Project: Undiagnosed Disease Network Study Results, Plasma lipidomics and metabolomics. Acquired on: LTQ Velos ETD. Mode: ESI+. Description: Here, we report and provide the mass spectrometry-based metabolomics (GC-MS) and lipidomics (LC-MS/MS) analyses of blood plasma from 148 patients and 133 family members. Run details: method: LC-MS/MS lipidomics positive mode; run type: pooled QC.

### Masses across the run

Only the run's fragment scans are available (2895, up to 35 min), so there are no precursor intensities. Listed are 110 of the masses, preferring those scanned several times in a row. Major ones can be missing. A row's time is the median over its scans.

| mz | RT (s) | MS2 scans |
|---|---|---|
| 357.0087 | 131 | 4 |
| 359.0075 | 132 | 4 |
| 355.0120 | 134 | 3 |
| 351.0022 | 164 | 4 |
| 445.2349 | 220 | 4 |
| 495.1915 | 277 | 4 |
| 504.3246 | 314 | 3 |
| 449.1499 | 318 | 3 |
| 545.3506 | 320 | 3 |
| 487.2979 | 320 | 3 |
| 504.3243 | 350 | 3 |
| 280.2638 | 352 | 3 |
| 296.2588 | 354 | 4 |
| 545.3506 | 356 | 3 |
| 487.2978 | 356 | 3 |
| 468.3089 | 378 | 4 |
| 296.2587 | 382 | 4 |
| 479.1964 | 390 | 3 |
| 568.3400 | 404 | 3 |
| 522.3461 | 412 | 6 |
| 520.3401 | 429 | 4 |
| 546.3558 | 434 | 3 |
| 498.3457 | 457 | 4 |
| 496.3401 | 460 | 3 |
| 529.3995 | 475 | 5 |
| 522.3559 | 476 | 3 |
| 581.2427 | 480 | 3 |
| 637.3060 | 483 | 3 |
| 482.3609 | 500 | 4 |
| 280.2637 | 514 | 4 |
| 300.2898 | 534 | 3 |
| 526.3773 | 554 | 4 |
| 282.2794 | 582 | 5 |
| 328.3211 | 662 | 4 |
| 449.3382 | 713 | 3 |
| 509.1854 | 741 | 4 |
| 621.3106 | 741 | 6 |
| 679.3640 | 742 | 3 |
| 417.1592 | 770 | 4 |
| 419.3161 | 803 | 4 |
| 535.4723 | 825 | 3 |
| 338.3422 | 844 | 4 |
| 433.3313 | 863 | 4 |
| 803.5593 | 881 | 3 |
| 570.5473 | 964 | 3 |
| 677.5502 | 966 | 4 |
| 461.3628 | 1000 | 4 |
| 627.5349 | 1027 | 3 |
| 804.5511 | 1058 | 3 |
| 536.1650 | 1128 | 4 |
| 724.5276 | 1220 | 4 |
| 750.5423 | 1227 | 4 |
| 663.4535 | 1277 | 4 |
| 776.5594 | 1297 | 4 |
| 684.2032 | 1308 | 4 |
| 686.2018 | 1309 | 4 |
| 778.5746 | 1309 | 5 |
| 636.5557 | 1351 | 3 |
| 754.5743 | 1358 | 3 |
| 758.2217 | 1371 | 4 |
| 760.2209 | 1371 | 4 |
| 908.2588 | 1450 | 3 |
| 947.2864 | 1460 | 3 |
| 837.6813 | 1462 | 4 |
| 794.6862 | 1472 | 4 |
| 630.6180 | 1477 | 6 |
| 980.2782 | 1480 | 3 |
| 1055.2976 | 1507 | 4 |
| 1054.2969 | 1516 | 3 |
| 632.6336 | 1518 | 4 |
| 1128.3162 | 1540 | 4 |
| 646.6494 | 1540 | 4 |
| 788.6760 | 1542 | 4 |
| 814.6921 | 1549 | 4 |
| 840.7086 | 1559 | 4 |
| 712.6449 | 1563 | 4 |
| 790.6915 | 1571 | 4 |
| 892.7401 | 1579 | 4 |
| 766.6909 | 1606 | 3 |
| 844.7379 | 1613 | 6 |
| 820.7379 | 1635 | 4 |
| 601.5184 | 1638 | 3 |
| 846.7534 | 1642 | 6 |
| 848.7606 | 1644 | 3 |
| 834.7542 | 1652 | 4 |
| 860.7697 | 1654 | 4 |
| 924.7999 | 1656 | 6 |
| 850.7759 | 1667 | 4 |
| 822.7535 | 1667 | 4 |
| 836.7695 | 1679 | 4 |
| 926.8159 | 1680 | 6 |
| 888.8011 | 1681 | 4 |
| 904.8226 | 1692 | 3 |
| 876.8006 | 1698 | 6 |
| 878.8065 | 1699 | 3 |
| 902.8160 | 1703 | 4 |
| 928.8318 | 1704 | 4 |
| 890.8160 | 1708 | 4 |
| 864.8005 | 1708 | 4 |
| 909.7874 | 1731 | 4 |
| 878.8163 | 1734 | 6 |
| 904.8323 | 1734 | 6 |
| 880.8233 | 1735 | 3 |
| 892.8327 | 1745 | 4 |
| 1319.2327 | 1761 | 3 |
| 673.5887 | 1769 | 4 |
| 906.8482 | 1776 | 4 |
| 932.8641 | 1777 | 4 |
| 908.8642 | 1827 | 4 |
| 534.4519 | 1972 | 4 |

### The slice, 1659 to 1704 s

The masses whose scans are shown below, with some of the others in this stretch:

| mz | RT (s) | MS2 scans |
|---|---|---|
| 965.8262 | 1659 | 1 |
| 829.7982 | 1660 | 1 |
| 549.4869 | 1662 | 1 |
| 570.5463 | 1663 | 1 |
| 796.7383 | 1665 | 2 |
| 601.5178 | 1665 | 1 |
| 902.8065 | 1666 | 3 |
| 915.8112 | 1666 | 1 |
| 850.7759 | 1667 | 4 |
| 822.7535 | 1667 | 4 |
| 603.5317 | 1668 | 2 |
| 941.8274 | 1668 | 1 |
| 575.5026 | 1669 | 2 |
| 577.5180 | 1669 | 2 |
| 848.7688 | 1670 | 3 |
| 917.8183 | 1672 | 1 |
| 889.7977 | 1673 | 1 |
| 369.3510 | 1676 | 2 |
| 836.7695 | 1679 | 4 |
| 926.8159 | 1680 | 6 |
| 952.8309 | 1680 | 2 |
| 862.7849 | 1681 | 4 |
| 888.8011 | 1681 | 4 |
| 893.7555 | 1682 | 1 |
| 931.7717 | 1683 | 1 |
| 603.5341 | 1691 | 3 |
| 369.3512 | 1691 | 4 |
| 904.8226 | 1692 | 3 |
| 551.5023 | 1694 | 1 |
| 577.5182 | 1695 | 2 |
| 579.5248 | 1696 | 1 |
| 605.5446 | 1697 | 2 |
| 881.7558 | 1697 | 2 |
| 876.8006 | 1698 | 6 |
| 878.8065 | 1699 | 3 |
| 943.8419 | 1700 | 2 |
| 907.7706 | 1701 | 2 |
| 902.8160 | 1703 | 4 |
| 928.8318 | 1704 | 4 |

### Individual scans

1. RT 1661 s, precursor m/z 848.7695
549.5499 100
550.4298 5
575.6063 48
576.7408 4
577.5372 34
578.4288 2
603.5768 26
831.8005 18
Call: Tentative composition C53H102NO6+.

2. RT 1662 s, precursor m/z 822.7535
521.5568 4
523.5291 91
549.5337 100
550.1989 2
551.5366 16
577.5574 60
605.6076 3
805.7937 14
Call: Tentative composition C51H100NO6+. This scan alone may not settle the call.

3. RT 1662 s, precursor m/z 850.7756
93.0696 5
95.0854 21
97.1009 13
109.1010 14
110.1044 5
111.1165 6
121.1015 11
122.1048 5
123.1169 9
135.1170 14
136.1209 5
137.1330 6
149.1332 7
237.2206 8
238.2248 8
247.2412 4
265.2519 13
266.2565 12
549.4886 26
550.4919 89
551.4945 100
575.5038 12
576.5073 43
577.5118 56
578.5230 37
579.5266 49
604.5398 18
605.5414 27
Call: Tentative composition C53H102NO6+. What was isolated is the M+2 isotope of that ion.

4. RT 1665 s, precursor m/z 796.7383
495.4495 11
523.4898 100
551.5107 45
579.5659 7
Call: Tentative composition C49H98NO6+.

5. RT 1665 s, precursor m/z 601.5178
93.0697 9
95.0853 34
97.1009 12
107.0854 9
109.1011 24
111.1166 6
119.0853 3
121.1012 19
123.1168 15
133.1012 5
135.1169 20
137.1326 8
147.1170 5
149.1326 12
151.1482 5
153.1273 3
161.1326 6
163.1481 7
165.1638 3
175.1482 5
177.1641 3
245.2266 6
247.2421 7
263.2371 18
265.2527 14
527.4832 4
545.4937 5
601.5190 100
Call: C39H69O4+; most likely C39H70O5 as [M+H-H2O]+. No structure assigned. Estimated probability 0.85.
Peak formulas, by exact mass:
- 93.0697 C7H9+
- 95.0853 C7H11+
- 97.1009 C7H13+
- 107.0854 C8H11+
- 109.1011 C8H13+
- 111.1166 C8H15+
- 119.0853 C9H11+
- 121.1012 C9H13+
- 123.1168 C9H15+
- 133.1012 C10H13+
- 135.1169 C10H15+
- 137.1326 C10H17+
- 147.1170 C11H15+
- 149.1326 C11H17+
- 151.1482 C11H19+
- 153.1273 C10H17O+
- 161.1326 C12H17+
- 163.1481 C12H19+
- 165.1638 C12H21+
- 175.1482 C13H19+
- 177.1641 C13H21+
- 245.2266 C18H29+
- 247.2421 C18H31+
- 263.2371 C18H31O+
- 265.2527 C18H33O+
- 527.4832 C36H63O2+
- 545.4937 C36H65O3+
- 601.5190 C39H69O4+ (precursor)

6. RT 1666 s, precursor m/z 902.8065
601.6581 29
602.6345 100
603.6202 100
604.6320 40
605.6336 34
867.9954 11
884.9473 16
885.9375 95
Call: Tentative composition C57H106NO6+. What was isolated is the M+2 isotope of that ion.

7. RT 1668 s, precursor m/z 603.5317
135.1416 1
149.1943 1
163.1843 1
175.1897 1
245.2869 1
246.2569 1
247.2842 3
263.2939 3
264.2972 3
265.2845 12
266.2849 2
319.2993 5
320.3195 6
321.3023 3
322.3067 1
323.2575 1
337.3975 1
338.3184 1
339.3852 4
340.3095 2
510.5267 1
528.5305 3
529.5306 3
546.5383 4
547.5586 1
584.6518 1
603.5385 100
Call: The ion is C39H71O4+. This scan alone may not settle the call.

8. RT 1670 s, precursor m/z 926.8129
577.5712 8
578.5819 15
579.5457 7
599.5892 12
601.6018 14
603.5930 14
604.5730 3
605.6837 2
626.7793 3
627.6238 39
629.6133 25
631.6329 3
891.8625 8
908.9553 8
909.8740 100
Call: Tentative composition C59H108NO6+. This scan alone may not settle the call.

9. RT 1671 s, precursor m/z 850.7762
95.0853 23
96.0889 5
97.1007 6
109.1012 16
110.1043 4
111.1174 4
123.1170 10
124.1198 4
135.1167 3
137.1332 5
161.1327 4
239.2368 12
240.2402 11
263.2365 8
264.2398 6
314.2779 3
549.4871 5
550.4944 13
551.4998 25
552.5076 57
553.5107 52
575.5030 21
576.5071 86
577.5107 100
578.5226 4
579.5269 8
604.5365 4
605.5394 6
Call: The ion is C53H102NO6+. What was isolated is the M+2 isotope of that ion.

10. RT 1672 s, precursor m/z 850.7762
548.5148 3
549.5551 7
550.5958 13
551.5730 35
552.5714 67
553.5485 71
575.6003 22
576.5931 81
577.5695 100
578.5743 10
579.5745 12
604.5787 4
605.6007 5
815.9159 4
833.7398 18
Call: Tentative composition C53H102NO6+. What was isolated is the M+2 isotope of that ion.

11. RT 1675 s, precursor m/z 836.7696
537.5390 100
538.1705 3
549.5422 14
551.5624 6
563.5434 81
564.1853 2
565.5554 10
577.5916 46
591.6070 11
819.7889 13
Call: Tentative composition C52H102NO6+.

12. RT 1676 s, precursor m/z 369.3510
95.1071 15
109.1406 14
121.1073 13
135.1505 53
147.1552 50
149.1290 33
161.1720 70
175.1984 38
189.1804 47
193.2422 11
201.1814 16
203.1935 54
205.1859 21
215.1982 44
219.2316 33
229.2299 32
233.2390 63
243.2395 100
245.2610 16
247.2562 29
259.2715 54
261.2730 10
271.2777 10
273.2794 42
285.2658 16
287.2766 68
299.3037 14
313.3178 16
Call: Tentative composition C27H45+. This scan alone may not settle the call. Some main peaks are unassigned, so the spectrum may be mixed.

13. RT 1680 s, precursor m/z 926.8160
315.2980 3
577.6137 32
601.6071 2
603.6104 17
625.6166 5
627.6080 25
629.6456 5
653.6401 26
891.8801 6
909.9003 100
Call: The ion is C59H108NO6+. This scan alone may not settle the call. Some main peaks are unassigned, so the spectrum may be mixed.

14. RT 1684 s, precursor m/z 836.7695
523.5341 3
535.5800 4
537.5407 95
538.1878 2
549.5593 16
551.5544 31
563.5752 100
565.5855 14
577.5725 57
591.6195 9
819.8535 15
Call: Tentative composition C52H102NO6+. This scan alone may not settle the call.

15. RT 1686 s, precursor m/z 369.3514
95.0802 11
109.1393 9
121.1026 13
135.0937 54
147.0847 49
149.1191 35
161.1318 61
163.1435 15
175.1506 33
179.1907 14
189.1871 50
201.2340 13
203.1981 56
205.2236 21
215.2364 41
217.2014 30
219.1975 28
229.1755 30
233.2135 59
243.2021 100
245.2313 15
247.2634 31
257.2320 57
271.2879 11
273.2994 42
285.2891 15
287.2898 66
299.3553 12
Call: Tentative composition C27H45+. This scan alone may not settle the call. Some main peaks are unassigned, so the spectrum may be mixed.

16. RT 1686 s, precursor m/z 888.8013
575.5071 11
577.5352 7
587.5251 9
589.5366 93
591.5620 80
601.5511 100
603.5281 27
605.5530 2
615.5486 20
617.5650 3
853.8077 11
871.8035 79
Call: The ion is C56H106NO6+. This scan alone may not settle the call.

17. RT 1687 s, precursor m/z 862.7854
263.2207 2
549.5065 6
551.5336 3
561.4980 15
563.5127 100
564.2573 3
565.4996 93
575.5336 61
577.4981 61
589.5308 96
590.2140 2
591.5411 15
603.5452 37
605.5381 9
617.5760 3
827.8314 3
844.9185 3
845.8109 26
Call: The ion is C54H104NO6+.

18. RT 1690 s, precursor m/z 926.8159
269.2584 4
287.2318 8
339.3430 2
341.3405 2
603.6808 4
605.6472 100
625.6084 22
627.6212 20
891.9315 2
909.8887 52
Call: Tentative composition C59H108NO6+. Estimated probability 0.90.
Peak formulas, by exact mass:
- 603.6808 C43H87+

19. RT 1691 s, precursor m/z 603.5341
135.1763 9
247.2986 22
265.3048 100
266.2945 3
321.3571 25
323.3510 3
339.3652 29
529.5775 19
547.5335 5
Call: The ion is C39H71O4+. This scan alone may not settle the call.

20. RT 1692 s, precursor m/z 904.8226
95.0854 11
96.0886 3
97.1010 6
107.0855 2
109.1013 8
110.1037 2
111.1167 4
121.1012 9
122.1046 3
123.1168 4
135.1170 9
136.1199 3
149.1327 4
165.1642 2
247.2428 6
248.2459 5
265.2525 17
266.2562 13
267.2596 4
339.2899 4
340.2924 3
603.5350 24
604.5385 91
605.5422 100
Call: The ion is C57H108NO6+. What was isolated is the M+2 isotope of that ion.

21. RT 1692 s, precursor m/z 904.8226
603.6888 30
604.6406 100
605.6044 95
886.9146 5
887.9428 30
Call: Tentative composition C57H108NO6+. What was isolated is the M+2 isotope of that ion.

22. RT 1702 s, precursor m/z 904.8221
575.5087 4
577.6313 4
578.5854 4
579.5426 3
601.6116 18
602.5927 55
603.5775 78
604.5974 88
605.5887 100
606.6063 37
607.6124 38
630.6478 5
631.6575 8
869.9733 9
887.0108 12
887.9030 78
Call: Tentative composition C57H108NO6+. What was isolated is the M+2 isotope of that ion.

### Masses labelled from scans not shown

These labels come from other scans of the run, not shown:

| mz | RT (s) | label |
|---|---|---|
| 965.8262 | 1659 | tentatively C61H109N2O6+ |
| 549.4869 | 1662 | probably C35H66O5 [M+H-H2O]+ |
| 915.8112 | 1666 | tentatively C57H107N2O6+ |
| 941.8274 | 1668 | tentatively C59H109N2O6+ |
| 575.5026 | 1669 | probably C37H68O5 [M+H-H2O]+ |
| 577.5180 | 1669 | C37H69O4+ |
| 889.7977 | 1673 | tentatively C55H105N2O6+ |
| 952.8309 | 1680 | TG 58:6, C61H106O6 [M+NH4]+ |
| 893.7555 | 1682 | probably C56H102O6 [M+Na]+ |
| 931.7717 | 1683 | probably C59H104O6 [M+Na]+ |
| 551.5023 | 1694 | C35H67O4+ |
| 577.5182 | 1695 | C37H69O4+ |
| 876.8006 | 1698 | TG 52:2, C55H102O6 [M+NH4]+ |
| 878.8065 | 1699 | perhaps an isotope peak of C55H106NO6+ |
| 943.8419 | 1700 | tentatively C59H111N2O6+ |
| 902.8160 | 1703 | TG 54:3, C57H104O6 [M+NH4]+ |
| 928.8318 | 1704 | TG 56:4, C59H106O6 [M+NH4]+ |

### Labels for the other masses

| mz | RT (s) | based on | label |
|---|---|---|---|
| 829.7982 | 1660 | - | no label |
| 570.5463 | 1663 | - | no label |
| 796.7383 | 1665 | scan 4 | tentatively C49H98NO6+ |
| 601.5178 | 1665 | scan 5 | probably C39H70O5 [M+H-H2O]+ |
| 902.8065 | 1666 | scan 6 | perhaps an isotope peak of C57H106NO6+ |
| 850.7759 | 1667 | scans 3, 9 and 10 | perhaps an isotope peak of C53H102NO6+ |
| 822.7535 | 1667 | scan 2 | tentatively C51H100NO6+ |
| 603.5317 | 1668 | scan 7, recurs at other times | probably C39H71O4+ (perhaps background, or a peak's tail) |
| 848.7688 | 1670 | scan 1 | tentatively C53H102NO6+ |
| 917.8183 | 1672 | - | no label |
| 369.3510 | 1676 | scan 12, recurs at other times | tentatively C27H45+ (the spectrum may be mixed) (perhaps background, or a peak's tail) |
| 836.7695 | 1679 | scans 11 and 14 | tentatively C52H102NO6+ |
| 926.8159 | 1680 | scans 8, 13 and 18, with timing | probably [M+NH4]+ of the molecule that gives 931.7717 (C59H104O6) |
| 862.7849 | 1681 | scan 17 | probably C54H104NO6+ |
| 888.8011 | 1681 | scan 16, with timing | probably [M+NH4]+ of the molecule that gives 893.7555 (C56H102O6) |
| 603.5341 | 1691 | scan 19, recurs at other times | probably C39H71O4+ (perhaps background, or a peak's tail) |
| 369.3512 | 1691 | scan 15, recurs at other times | tentatively C27H45+ (the spectrum may be mixed) (perhaps background, or a peak's tail) |
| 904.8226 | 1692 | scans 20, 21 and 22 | perhaps an isotope peak of C57H108NO6+ |
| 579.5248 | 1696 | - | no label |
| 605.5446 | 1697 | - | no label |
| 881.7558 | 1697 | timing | probably [M+Na]+ of the molecule that gives 876.8006 (TG 52:2) |
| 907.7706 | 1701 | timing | probably [M+Na]+ of the molecule that gives 902.8160 (TG 54:3) |

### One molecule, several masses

- At 1682 s, 2 masses probably come from one molecule, C56H102O6: 893.7555 [M+Na]+ and 888.8011 [M+NH4]+.
- At 1683 s, 2 masses probably come from one molecule, C59H104O6: 931.7717 [M+Na]+ and 926.8159 [M+NH4]+.
- At 1698 s, 2 masses probably come from one molecule, TG 52:2 (C55H102O6): 876.8006 [M+NH4]+ and 881.7558 [M+Na]+.
- At 1703 s, 2 masses probably come from one molecule, TG 54:3 (C57H104O6): 902.8160 [M+NH4]+ and 907.7706 [M+Na]+.